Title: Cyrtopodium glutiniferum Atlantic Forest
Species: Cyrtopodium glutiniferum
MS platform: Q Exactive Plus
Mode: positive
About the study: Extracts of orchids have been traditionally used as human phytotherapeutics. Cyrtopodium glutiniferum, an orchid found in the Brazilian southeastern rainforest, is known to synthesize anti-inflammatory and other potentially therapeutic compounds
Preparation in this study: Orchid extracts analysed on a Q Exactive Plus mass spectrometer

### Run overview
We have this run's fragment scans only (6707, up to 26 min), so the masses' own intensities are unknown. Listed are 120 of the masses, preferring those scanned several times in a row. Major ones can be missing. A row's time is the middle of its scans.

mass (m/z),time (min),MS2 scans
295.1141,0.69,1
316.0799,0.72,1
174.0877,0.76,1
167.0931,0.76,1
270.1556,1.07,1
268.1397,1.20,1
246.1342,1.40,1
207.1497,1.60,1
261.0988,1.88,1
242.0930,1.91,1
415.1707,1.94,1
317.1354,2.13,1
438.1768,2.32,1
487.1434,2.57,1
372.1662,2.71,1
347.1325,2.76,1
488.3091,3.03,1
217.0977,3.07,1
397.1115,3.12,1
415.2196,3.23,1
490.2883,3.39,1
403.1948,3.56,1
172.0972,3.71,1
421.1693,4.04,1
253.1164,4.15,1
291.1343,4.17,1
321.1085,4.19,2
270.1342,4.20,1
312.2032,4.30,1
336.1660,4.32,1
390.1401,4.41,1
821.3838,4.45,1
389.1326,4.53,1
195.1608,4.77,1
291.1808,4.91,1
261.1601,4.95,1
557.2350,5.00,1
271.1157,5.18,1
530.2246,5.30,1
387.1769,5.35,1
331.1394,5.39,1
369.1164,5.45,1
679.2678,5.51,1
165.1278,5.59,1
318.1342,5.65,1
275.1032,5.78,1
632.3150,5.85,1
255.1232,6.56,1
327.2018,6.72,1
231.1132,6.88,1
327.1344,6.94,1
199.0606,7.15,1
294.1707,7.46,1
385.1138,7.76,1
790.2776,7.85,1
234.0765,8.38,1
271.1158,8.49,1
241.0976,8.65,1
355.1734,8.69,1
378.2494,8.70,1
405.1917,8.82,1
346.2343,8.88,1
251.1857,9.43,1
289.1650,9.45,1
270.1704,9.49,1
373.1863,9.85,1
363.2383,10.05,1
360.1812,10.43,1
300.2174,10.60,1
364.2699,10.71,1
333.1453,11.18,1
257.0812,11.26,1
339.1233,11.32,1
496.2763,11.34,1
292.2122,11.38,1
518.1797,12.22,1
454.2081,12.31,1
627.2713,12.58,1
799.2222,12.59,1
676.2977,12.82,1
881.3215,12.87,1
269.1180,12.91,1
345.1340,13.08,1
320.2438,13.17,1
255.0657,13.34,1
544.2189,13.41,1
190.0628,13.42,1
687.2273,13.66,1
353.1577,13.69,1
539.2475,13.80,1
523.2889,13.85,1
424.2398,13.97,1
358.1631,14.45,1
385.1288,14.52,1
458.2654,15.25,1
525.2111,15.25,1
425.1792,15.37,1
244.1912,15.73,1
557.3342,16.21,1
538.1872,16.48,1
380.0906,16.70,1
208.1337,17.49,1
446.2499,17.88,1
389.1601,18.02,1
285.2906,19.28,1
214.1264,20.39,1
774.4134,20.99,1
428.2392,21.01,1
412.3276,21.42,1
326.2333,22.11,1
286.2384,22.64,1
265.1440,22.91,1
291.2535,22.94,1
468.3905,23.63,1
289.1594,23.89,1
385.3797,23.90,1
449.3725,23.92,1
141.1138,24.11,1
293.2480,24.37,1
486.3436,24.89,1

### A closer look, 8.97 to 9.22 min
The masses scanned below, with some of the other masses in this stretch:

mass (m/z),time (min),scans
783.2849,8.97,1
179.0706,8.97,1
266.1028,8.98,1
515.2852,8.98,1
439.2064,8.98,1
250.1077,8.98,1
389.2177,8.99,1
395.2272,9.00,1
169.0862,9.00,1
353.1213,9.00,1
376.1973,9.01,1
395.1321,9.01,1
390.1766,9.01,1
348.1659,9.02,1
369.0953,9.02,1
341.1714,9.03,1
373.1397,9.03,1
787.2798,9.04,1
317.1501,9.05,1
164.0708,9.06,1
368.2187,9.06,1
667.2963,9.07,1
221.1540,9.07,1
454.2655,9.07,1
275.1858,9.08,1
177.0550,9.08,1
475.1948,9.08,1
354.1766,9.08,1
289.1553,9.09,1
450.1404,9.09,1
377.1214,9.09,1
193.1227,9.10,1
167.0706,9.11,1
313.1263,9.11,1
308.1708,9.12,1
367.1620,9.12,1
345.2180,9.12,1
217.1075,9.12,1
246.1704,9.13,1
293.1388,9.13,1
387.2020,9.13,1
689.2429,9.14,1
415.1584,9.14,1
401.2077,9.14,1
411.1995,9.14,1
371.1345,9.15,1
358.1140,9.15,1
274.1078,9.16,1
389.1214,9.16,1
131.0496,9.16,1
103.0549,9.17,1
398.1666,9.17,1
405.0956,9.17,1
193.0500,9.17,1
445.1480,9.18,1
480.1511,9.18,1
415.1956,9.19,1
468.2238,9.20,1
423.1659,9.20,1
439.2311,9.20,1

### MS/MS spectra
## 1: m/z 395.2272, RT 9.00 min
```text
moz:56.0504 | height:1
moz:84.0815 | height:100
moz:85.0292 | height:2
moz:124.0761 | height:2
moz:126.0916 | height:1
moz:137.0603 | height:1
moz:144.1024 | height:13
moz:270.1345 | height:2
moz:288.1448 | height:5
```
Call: Ion formula probably C17H32N4NaO5+. Another ion of the same compound would help confirm this. Estimated probability 0.81.
Annotated peaks:
  84.0815 C5H10N+
  144.1024 C7H14NO2+

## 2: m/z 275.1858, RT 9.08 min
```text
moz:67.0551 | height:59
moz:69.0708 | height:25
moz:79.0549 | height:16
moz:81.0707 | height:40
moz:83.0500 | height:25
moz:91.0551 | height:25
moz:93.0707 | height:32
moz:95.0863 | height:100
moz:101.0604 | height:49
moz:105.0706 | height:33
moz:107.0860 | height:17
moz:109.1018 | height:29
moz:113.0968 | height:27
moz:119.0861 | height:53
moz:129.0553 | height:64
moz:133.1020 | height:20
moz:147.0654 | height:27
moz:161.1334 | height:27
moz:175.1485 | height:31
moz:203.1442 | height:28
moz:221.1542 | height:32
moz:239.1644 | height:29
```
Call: C14H27O5+; most likely C14H26O5 as [M+H]+. No structure assigned. Estimated probability 0.86.
Annotated peaks:
  67.0551 C5H7+
  69.0708 C5H9+
  79.0549 C6H7+
  81.0707 C6H9+ (loss of C8H18O5)
  83.0500 C5H7O+ (loss of C9H20O4)
  91.0551 C7H7+
  93.0707 C7H9+
  95.0863 C7H11+ (loss of C7H16O5)
  101.0604 C5H9O2+ (loss of C9H18O3)
  105.0706 C8H9+
  107.0860 C8H11+
  109.1018 C8H13+ (loss of C6H14O5)
  113.0968 C7H13O+ (loss of C7H14O4)
  119.0861 C9H11+
  129.0553 C6H9O3+ (loss of C8H18O2)
  133.1020 C10H13+
  147.0654 C6H11O4+ (loss of C8H16O)
  161.1334 C12H17+
  175.1485 C13H19+
  203.1442 C14H19O+
  221.1542 C14H21O2+ (loss of 3 H2O)

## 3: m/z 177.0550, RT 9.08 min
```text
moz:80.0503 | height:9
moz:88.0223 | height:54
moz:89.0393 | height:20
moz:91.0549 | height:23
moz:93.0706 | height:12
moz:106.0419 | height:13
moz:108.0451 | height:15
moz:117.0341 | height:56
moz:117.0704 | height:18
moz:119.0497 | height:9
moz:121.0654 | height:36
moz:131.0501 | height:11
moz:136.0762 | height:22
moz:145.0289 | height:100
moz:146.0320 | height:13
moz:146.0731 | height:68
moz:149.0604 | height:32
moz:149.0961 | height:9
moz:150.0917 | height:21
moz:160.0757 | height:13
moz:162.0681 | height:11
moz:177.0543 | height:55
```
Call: C10H9O3+; most likely C10H8O3 as [M+H]+. No structure assigned. Estimated probability 0.90.
Annotated peaks:
  89.0393 C7H5+ (loss of C3H4O3)
  91.0549 C7H7+ (loss of C3H2O3)
  93.0706 C7H9+ (loss of C3O3)
  106.0419 C7H6O+•
  117.0341 C8H5O+ (loss of C2H4O2)
  119.0497 C8H7O+ (loss of C2H2O2)
  121.0654 C8H9O+ (loss of C2O2)
  131.0501 C9H7O+ (loss of CH2O2)
  145.0289 C9H5O2+ (loss of CH4O)
  149.0604 C9H9O2+ (loss of CO)
  177.0543 precursor

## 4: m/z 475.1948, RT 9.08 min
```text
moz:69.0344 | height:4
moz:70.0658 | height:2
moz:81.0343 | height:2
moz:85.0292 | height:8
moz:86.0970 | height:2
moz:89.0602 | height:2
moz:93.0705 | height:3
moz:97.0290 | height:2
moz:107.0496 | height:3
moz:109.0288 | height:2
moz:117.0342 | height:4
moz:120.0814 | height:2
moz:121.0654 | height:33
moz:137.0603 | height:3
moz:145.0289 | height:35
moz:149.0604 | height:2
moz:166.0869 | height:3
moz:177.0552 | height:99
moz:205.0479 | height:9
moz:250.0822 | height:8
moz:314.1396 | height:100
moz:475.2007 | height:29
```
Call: Small ions: 121.0654 C8H9O+, 85.0292 C4H5O2+.

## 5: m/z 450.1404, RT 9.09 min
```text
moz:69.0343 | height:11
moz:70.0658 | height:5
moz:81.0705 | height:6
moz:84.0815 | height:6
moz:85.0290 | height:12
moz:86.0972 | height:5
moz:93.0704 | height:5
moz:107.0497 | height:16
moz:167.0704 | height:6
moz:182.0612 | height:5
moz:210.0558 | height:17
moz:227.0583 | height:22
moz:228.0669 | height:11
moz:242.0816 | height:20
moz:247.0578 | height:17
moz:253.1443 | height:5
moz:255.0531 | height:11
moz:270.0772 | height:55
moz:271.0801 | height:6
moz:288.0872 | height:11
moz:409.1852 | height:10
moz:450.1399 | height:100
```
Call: Ion formula probably C21H24NO10+. Estimated probability 0.79.
Annotated peaks:
  69.0343 C4H5O+
  70.0658 C4H8N+
  81.0705 C6H9+
  84.0815 C5H10N+
  85.0290 C4H5O2+
  86.0972 C5H12N+
  93.0704 C7H9+
  107.0497 C7H7O+
  167.0704 C9H11O3+
  182.0612 C12H8NO+
  210.0558 C13H8NO2+
  227.0583 C13H9NO3+•
  228.0669 C13H10NO3+
  242.0816 C14H12NO3+
  255.0531 C14H9NO4+•
  270.0772 C15H12NO4+ (loss of C6H12O6)
  450.1399 precursor

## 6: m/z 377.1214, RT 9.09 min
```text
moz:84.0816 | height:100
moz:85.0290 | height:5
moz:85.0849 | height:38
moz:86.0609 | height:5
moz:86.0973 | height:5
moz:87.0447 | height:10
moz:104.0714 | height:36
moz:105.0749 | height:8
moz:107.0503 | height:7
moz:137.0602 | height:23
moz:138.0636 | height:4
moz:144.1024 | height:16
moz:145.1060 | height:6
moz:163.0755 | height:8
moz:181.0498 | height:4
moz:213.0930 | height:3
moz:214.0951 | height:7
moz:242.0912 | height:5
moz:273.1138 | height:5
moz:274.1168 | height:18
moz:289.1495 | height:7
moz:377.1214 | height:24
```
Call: Small ions: 144.1024 C7H14NO2+, 104.0714 C4H10NO2+, 87.0447 C4H7O2+, 86.0609 C4H8NO+, 85.0290 C4H5O2+, 84.0816 C5H10N+.

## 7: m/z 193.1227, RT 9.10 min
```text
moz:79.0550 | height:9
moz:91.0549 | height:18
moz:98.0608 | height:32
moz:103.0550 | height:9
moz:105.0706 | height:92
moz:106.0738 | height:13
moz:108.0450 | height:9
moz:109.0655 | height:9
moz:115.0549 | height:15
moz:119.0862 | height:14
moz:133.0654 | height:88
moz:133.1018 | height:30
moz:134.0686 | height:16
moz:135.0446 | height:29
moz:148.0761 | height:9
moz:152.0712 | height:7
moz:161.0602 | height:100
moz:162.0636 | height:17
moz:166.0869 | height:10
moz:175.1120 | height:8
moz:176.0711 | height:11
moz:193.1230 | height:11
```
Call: Ion formula C12H17O2+; adduct and structure open. Estimated probability 0.99.
Annotated peaks:
  79.0550 C6H7+ (loss of C6H10O2)
  91.0549 C7H7+ (loss of C5H10O2)
  103.0550 C8H7+ (loss of C4H10O2)
  105.0706 C8H9+ (loss of C4H8O2)
  109.0655 C7H9O+ (loss of C5H8O)
  115.0549 C9H7+
  119.0862 C9H11+ (loss of C3H6O2)
  133.0654 C9H9O+ (loss of C3H8O)
  133.1018 C10H13+ (loss of C2H4O2)
  135.0446 C8H7O2+ (loss of C4H10)
  175.1120 C12H15O+ (loss of H2O)
  193.1230 precursor

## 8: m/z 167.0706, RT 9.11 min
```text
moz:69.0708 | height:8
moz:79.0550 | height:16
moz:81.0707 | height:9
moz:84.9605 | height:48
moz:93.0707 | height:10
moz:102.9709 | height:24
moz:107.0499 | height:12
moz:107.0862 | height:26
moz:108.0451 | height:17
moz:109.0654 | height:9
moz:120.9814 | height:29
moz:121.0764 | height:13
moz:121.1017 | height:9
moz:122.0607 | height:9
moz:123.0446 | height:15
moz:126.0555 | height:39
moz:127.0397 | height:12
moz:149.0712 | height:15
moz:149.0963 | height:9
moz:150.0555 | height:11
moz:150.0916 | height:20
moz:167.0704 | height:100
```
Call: Ion formula probably C9H11O3+. Some main peaks are unassigned, so the spectrum may be mixed.

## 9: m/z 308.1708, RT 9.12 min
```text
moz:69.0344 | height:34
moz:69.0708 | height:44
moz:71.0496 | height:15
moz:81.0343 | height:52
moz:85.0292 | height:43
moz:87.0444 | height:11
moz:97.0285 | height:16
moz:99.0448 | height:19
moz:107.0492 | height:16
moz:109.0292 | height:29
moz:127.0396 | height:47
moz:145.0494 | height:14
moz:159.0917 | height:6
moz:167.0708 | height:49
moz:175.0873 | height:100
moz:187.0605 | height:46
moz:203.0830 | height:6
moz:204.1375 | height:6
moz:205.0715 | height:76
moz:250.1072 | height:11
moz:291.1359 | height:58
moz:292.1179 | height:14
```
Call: C13H26NO7+; most likely C13H22O7 as [M+NH4]+. No structure assigned. Estimated probability 0.98.
Annotated peaks:
  69.0344 C4H5O+
  69.0708 C5H9+
  71.0496 C4H7O+
  81.0343 C5H5O+
  85.0292 C4H5O2+
  87.0444 C4H7O2+
  97.0285 C5H5O2+
  99.0448 C5H7O2+
  107.0492 C7H7O+
  109.0292 C6H5O2+
  127.0396 C6H7O3+
  145.0494 C6H9O4+ (loss of C7H17NO3)
  167.0708 C9H11O3+
  205.0715 C8H13O6+ (loss of C5H13NO)

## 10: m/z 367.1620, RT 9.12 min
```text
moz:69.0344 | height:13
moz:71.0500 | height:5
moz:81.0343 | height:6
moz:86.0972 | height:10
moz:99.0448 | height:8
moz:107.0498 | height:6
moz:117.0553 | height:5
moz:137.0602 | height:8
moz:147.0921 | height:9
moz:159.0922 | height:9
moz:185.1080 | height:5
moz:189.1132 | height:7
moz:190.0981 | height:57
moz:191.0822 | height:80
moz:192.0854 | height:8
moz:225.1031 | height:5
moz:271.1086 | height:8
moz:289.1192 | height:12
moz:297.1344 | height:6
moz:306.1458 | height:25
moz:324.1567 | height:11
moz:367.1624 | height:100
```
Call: C16H23N4O6+; most likely C16H22N4O6 as [M+H]+. No structure assigned. Estimated probability 0.74.
Annotated peaks:
  69.0344 C4H5O+
  71.0500 C4H7O+
  81.0343 C5H5O+
  86.0972 C5H12N+
  99.0448 C5H7O2+
  107.0498 C7H7O+
  117.0553 C5H9O3+
  137.0602 C8H9O2+
  147.0921 C9H11N2+
  159.0922 C10H11N2+
  185.1080 C12H13N2+ (loss of C4H10N2O6)
  189.1132 C9H17O4+ (loss of C7H6N4O2)
  190.0981 C10H12N3O+ (loss of C6H11NO5)
  191.0822 C10H11N2O2+ (loss of C6H12N2O4)
  225.1031 C14H13N2O+
  271.1086 C15H15N2O3+
  289.1192 C15H17N2O4+ (loss of CH6N2O2)
  306.1458 C15H20N3O4+ (loss of CH3NO2)
  324.1567 C15H22N3O5+ (loss of HNCO)
  367.1624 precursor

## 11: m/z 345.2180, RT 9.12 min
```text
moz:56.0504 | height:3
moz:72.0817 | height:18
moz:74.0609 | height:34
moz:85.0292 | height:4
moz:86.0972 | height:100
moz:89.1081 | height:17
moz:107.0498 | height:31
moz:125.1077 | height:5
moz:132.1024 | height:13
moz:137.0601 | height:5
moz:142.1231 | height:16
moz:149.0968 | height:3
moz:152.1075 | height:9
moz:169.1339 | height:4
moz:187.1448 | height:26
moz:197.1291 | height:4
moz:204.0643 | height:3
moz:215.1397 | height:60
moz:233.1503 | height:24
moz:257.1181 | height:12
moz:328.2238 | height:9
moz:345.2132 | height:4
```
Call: Formula candidates: C20H29N2O3+ 0.67. The first would be C20H28N2O3 as [M+H]+. Assuming C20H29N2O3+: fragments: 257.1181 C16H17O3+, 215.1397 C10H19N2O3+, 197.1291 C10H17N2O2+, 187.1448 C9H19N2O2+, 169.1339 C9H17N2O+, 152.1075 C9H14NO+, 142.1231 C8H16NO+, 137.0601 C8H9O2+, 132.1024 C6H14NO2+, 125.1077 C7H13N2+, 107.0498 C7H7O+, 89.1081 C4H13N2+, 86.0972 C5H12N+, 85.0292 C4H5O2+, 74.0609 C3H8NO+, 72.0817 C4H10N+.

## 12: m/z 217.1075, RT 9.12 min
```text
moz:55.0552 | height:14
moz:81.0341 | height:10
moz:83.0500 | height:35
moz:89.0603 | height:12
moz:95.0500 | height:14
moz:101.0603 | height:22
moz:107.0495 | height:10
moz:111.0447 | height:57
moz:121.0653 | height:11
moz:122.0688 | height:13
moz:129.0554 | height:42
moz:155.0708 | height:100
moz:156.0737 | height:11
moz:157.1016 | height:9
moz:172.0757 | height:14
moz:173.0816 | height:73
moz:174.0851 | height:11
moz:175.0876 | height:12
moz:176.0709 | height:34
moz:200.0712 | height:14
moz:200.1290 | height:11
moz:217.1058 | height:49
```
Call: [M+H]+ of C10H16O5; a weak lead is Lactone G (AA-DEG), O=C1CCCCC(=O)OCCOCCO1 or something close to it. Estimated probability 0.58.
Annotated peaks:
  55.0552 C4H7+ (loss of C6H10O5)
  81.0341 C5H5O+ (loss of C5H12O4)
  83.0500 C5H7O+ (loss of C5H10O4)
  89.0603 C4H9O2+ (loss of C6H8O3)
  95.0500 C6H7O+ (loss of C4H10O4)
  101.0603 C5H9O2+ (loss of C5H8O3)
  107.0495 C7H7O+
  111.0447 C6H7O2+ (loss of C4H10O3)
  121.0653 C8H9O+
  129.0554 C6H9O3+ (loss of C4H8O2)
  155.0708 C8H11O3+ (loss of C2H6O2)
  173.0816 C8H13O4+ (loss of C2H4O)
  217.1058 precursor
Chance of each structure for C10H16O5 [M+H]+:
  43% Lactone G (AA-DEG), O=C1CCCCC(=O)OCCOCCO1
  57% something else

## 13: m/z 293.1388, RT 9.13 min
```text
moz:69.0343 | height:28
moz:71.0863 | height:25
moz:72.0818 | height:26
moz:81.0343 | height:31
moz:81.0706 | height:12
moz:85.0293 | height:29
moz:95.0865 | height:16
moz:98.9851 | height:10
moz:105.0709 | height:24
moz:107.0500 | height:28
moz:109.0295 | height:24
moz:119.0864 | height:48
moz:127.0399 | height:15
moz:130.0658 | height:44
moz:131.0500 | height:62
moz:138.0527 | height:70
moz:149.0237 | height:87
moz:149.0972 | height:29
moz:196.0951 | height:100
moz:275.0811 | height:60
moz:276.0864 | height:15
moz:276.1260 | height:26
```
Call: Small ions: 149.0972 C10H13O+, 149.0237 C8H5O3+, 130.0658 C9H8N+, 127.0399 C6H7O3+, 119.0864 C9H11+, 107.0500 C7H7O+, 105.0709 C8H9+, 95.0865 C7H11+, 85.0293 C4H5O2+, 81.0706 C6H9+, 81.0343 C5H5O+, 71.0863 C5H11+, 69.0343 C4H5O+.

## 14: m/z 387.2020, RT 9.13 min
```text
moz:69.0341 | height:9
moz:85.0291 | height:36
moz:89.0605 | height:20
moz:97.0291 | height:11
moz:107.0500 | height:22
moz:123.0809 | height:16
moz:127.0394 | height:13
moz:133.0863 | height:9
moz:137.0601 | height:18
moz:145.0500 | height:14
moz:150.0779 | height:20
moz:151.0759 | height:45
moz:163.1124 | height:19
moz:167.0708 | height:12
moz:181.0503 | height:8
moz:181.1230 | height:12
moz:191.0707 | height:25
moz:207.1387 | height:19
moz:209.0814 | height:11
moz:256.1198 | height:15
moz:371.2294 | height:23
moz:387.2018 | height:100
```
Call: Precursor loses C6H12O6 to 207.1387. Small ions: 163.1124 C11H15O+, 150.0779 C6H8N5+, 145.0500 C6H9O4+, 133.0863 C6H13O3+, 127.0394 C6H7O3+, 123.0809 C8H11O+, 107.0500 C7H7O+, 97.0291 C5H5O2+, 89.0605 C4H9O2+, 85.0291 C4H5O2+, 69.0341 C4H5O+.

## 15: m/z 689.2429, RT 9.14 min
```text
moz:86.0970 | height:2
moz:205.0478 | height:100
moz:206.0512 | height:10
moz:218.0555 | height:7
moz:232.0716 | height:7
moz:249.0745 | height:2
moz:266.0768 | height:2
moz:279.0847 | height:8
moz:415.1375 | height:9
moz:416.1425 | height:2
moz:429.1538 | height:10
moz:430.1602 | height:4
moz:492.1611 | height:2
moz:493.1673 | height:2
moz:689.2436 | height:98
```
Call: C32H42NaO15+; most likely C32H42O15 as [M+Na]+. No structure assigned. Estimated probability 0.81.
Annotated peaks:
  205.0478 C9H10NaO4+
  279.0847 C12H16NaO6+
  415.1375 C20H24NaO8+
  429.1538 C21H26NaO8+
  689.2436 precursor
Chance of each structure for C32H42O15 [M+Na]+:
  13% COc1cc(C(O)C(CO)Oc2c(OC)cc(C(O)C(CO)Oc3c(OC)cc(C(O)C(O)CO)cc3OC)cc2OC)ccc1O (in silico)
  87% something else

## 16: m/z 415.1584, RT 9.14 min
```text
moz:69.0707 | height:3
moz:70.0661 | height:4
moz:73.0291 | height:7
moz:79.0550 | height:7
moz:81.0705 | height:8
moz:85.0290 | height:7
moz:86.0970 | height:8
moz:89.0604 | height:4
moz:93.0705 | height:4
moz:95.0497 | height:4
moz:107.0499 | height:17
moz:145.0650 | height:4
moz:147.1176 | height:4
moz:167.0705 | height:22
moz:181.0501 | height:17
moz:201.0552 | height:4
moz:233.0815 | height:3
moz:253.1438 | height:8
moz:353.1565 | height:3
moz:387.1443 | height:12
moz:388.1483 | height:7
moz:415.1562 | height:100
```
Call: Precursor loses HCN to 388.1483. Small ions: 147.1176 C11H15+, 107.0499 C7H7O+, 95.0497 C6H7O+, 93.0705 C7H9+, 89.0604 C4H9O2+, 86.0970 C5H12N+, 85.0290 C4H5O2+, 81.0705 C6H9+, 79.0550 C6H7+, 73.0291 C3H5O2+, 69.0707 C5H9+.

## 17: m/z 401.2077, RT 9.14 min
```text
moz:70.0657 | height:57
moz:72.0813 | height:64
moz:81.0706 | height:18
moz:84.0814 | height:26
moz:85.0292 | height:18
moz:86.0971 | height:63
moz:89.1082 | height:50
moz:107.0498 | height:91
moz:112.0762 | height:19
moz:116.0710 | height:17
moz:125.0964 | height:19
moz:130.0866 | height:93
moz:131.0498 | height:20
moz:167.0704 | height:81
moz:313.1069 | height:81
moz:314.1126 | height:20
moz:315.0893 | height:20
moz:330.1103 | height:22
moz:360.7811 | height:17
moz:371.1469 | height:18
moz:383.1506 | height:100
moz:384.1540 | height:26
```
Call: Small ions: 130.0866 C6H12NO2+, 125.0964 C8H13O+, 116.0710 C5H10NO2+, 112.0762 C6H10NO+, 107.0498 C7H7O+, 89.1082 C4H13N2+, 86.0971 C5H12N+, 85.0292 C4H5O2+, 84.0814 C5H10N+, 81.0706 C6H9+, 72.0813 C4H10N+, 70.0657 C4H8N+.

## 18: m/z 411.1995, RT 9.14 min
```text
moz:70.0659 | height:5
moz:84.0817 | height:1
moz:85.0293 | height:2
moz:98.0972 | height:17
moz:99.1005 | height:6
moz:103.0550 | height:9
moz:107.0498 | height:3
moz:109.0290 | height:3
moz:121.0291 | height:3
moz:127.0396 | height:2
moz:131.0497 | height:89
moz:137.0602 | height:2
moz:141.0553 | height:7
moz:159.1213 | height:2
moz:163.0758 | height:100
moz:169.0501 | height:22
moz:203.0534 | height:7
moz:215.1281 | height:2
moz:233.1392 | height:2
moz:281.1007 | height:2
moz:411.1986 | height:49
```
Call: Ion formula probably C19H32NaO8+. Another ion of the same compound would help confirm this. Estimated probability 0.58.
Annotated peaks:
  103.0550 C8H7+
  131.0497 C9H7O+
  141.0553 C7H9O3+
  163.0758 C10H11O2+
  169.0501 C8H9O4+
  203.0534 C6H12NaO6+
  411.1986 precursor

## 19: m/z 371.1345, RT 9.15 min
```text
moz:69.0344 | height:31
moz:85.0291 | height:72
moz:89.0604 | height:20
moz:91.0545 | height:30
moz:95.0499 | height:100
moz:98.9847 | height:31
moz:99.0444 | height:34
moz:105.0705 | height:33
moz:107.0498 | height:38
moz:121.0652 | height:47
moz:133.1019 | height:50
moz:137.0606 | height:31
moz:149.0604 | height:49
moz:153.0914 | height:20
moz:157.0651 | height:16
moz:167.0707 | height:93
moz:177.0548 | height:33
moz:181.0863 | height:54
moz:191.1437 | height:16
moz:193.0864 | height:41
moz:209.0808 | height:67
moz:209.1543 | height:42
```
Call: Small ions: 137.0606 C8H9O2+, 133.1019 C10H13+, 121.0652 C8H9O+, 107.0498 C7H7O+, 105.0705 C8H9+, 99.0444 C5H7O2+, 95.0499 C6H7O+, 91.0545 C7H7+, 89.0604 C4H9O2+, 85.0291 C4H5O2+.

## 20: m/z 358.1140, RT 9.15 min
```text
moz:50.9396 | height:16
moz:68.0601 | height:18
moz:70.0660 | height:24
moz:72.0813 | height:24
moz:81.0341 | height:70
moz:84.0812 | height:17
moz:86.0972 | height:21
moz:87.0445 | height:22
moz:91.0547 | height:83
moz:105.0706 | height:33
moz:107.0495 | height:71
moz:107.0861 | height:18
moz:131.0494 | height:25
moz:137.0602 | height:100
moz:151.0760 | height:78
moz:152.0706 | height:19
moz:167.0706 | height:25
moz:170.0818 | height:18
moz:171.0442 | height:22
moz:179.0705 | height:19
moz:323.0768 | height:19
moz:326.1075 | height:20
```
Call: Ion formula C15H20NO9+; adduct and structure open. A better scan would help confirm this. Estimated probability 0.94.
Annotated peaks:
  81.0341 C5H5O+
  87.0445 C4H7O2+
  91.0547 C7H7+
  105.0706 C8H9+
  107.0495 C7H7O+
  107.0861 C8H11+
  131.0494 C9H7O+
  137.0602 C8H9O2+
  151.0760 C9H11O2+
  152.0706 C8H10NO2+
  167.0706 C9H11O3+ (loss of C6H9NO6)
  170.0818 C8H12NO3+ (loss of C7H8O6)
  171.0442 C11H7O2+
  179.0705 C10H11O3+ (loss of C5H9NO6)

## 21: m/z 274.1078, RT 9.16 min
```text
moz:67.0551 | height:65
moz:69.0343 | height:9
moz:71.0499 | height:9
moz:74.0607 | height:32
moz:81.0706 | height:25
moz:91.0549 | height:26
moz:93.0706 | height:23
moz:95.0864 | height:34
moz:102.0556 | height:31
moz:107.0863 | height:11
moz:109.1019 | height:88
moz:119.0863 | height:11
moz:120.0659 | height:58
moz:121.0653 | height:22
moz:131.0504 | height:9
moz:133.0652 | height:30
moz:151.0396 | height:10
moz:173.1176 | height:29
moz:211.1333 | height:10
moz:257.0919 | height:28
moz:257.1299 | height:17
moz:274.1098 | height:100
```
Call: Ion formula probably C15H16NO4+. This spectrum alone may not be enough to confirm it. Estimated probability 0.71.
Annotated peaks:
  67.0551 C5H7+
  69.0343 C4H5O+
  71.0499 C4H7O+
  74.0607 C3H8NO+
  81.0706 C6H9+ (loss of C9H7NO4)
  91.0549 C7H7+ (loss of C8H9NO4)
  93.0706 C7H9+ (loss of C8H7NO4)
  95.0864 C7H11+ (loss of C8H5NO4)
  102.0556 C4H8NO2+ (loss of C11H8O2)
  107.0863 C8H11+ (loss of C7H5NO4)
  119.0863 C9H11+ (loss of C6H5NO4)
  120.0659 C4H10NO3+ (loss of C11H6O)
  121.0653 C8H9O+ (loss of C7H7NO3)
  131.0504 C9H7O+ (loss of C6H9NO3)
  133.0652 C9H9O+ (loss of C6H7NO3)
  151.0396 C8H7O3+ (loss of C7H9NO)
  274.1098 precursor

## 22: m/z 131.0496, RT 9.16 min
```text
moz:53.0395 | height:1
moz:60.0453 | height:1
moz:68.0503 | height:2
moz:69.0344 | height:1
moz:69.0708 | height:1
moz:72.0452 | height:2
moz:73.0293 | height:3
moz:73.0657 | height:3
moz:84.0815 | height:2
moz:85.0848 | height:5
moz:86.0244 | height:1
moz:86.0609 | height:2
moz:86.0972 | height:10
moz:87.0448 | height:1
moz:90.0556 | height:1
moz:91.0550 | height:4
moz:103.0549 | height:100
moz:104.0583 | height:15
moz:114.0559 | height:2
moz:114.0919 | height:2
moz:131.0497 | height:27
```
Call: Precursor loses CO to 103.0549. Small ions: 103.0549 C8H7+.

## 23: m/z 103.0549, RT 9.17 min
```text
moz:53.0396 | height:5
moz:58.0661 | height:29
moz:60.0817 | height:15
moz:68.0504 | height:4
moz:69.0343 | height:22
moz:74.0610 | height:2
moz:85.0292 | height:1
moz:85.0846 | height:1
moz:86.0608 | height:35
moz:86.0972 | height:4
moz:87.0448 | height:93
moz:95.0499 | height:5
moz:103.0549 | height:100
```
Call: No annotation.

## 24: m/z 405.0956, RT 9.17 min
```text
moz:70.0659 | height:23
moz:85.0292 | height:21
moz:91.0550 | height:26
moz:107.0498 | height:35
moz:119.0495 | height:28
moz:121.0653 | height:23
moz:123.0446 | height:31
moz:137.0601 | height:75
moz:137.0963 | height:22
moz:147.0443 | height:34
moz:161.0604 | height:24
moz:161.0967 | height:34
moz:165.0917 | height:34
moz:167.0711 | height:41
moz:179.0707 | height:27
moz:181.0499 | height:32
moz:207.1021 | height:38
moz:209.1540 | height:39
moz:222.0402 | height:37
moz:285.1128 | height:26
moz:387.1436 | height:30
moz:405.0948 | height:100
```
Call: Small ions: 161.0967 C11H13O+, 123.0446 C7H7O2+, 121.0653 C8H9O+, 119.0495 C8H7O+, 107.0498 C7H7O+, 91.0550 C7H7+, 85.0292 C4H5O2+, 70.0659 C4H8N+.

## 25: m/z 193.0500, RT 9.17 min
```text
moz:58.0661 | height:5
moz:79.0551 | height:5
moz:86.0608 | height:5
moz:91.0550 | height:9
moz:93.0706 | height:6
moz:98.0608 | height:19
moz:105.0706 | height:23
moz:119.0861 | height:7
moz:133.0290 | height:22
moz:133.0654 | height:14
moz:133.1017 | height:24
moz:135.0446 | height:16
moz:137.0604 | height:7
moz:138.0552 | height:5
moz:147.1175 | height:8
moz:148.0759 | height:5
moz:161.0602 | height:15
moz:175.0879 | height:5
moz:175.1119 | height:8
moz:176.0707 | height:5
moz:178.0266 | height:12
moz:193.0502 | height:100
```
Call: C10H9O4+; most likely C10H8O4 as [M+H]+. No structure assigned.

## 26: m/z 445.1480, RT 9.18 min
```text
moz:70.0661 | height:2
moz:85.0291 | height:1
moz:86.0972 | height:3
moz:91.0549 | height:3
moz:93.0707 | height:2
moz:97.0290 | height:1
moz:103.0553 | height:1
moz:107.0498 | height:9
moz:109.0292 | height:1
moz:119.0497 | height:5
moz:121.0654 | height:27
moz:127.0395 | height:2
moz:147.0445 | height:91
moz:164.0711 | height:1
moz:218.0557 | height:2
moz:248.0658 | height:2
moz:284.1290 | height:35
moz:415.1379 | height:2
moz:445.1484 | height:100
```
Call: C21H26NaO9+; most likely C21H26O9 as [M+Na]+. No structure assigned. Estimated probability 0.79.
Annotated peaks:
  107.0498 C7H7O+
  119.0497 C8H7O+
  121.0654 C8H9O+
  147.0445 C9H7O2+
  445.1484 precursor
Chance of each structure for C21H26O9 [M+Na]+:
  13% COc1cc(C(O)C(CO)Oc2c(OC)cc(C(=O)CCO)cc2OC)ccc1O
  87% something else

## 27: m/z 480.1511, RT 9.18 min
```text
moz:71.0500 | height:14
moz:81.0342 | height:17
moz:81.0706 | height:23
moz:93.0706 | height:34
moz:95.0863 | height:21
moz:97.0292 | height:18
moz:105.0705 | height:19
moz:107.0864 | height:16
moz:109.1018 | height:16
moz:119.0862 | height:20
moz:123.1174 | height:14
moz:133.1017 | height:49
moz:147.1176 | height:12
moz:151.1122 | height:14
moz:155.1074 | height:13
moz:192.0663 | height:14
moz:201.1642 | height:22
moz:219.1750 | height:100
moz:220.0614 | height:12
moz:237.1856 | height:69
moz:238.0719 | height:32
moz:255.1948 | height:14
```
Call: Ion formula C22H26NO11+; adduct and structure open. A better scan would help confirm this. Estimated probability 0.93.
Annotated peaks:
  71.0500 C4H7O+
  81.0342 C5H5O+
  81.0706 C6H9+
  93.0706 C7H9+
  95.0863 C7H11+
  97.0292 C5H5O2+
  105.0705 C8H9+
  107.0864 C8H11+
  109.1018 C8H13+
  119.0862 C9H11+
  123.1174 C9H15+
  133.1017 C10H13+
  147.1176 C11H15+
  151.1122 C10H15O+
  155.1074 C9H15O2+
  192.0663 C10H10NO3+
  201.1642 C15H21+
  220.0614 C11H10NO4+
  238.0719 C11H12NO5+

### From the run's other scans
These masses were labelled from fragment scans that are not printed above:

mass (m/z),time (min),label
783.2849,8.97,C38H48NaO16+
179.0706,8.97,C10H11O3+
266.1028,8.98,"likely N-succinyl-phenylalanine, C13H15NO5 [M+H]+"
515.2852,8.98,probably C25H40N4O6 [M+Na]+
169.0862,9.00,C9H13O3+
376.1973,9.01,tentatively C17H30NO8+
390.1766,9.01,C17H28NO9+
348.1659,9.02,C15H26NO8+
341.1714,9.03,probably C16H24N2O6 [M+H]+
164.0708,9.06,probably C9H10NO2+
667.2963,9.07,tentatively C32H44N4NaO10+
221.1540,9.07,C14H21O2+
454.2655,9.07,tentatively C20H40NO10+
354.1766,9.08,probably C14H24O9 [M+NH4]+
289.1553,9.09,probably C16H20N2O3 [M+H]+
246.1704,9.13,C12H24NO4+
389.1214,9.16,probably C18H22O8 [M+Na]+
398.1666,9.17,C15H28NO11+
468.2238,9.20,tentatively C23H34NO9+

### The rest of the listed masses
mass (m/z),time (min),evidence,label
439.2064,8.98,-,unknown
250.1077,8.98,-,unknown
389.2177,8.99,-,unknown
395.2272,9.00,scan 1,tentatively C17H32N4NaO5+
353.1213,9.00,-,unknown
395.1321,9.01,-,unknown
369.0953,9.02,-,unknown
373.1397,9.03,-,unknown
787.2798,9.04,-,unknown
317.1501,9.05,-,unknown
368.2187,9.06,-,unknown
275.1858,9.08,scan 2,probably C14H26O5 [M+H]+
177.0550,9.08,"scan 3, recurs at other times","probably C10H8O3 [M+H]+ (perhaps background, or a peak's tail)"
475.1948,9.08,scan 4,unknown
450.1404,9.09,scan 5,tentatively C21H24NO10+
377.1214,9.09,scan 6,unknown
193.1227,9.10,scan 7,C12H17O2+
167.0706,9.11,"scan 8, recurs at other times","tentatively C9H11O3+ (the spectrum may be mixed) (perhaps background, or a peak's tail)"
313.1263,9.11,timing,probably [M+Na]+ of the molecule that gives 308.1708 (C13H22O7)
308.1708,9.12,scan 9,probably C13H22O7 [M+NH4]+
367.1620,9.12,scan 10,probably C16H22N4O6 [M+H]+
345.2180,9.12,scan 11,unknown
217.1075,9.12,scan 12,"tentatively Lactone G (AA-DEG) or an isomer, C10H16O5 [M+H]+, usually a lab contaminant"
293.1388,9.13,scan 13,unknown
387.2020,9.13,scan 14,unknown
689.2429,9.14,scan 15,probably C32H42O15 [M+Na]+
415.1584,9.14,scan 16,unknown
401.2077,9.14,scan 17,unknown
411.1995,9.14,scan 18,tentatively C19H32NaO8+
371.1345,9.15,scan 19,unknown
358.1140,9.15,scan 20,probably C15H20NO9+
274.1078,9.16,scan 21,tentatively C15H16NO4+
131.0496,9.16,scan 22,unknown
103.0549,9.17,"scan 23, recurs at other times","unknown (perhaps background, or a peak's tail)"
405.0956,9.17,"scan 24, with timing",probably [M+K]+ of the molecule that gives 389.1214 (C18H22O8)
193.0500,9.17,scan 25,probably C10H8O4 [M+H]+
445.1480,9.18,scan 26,probably C21H26O9 [M+Na]+
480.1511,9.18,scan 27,probably C22H26NO11+
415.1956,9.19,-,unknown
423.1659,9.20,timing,probably [M+H]+ of the molecule that gives 445.1480 (C21H26O9)
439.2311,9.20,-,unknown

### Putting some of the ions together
- At 9.12 min, 2 masses probably come from one molecule, C13H22O7: 308.1708 [M+NH4]+ and 313.1263 [M+Na]+.
- At 9.16 min, 2 masses probably come from one molecule, C18H22O8: 389.1214 [M+Na]+ and 405.0956 [M+K]+.
- At 9.18 min, 2 masses probably come from one molecule, C21H26O9: 445.1480 [M+Na]+ and 423.1659 [M+H]+.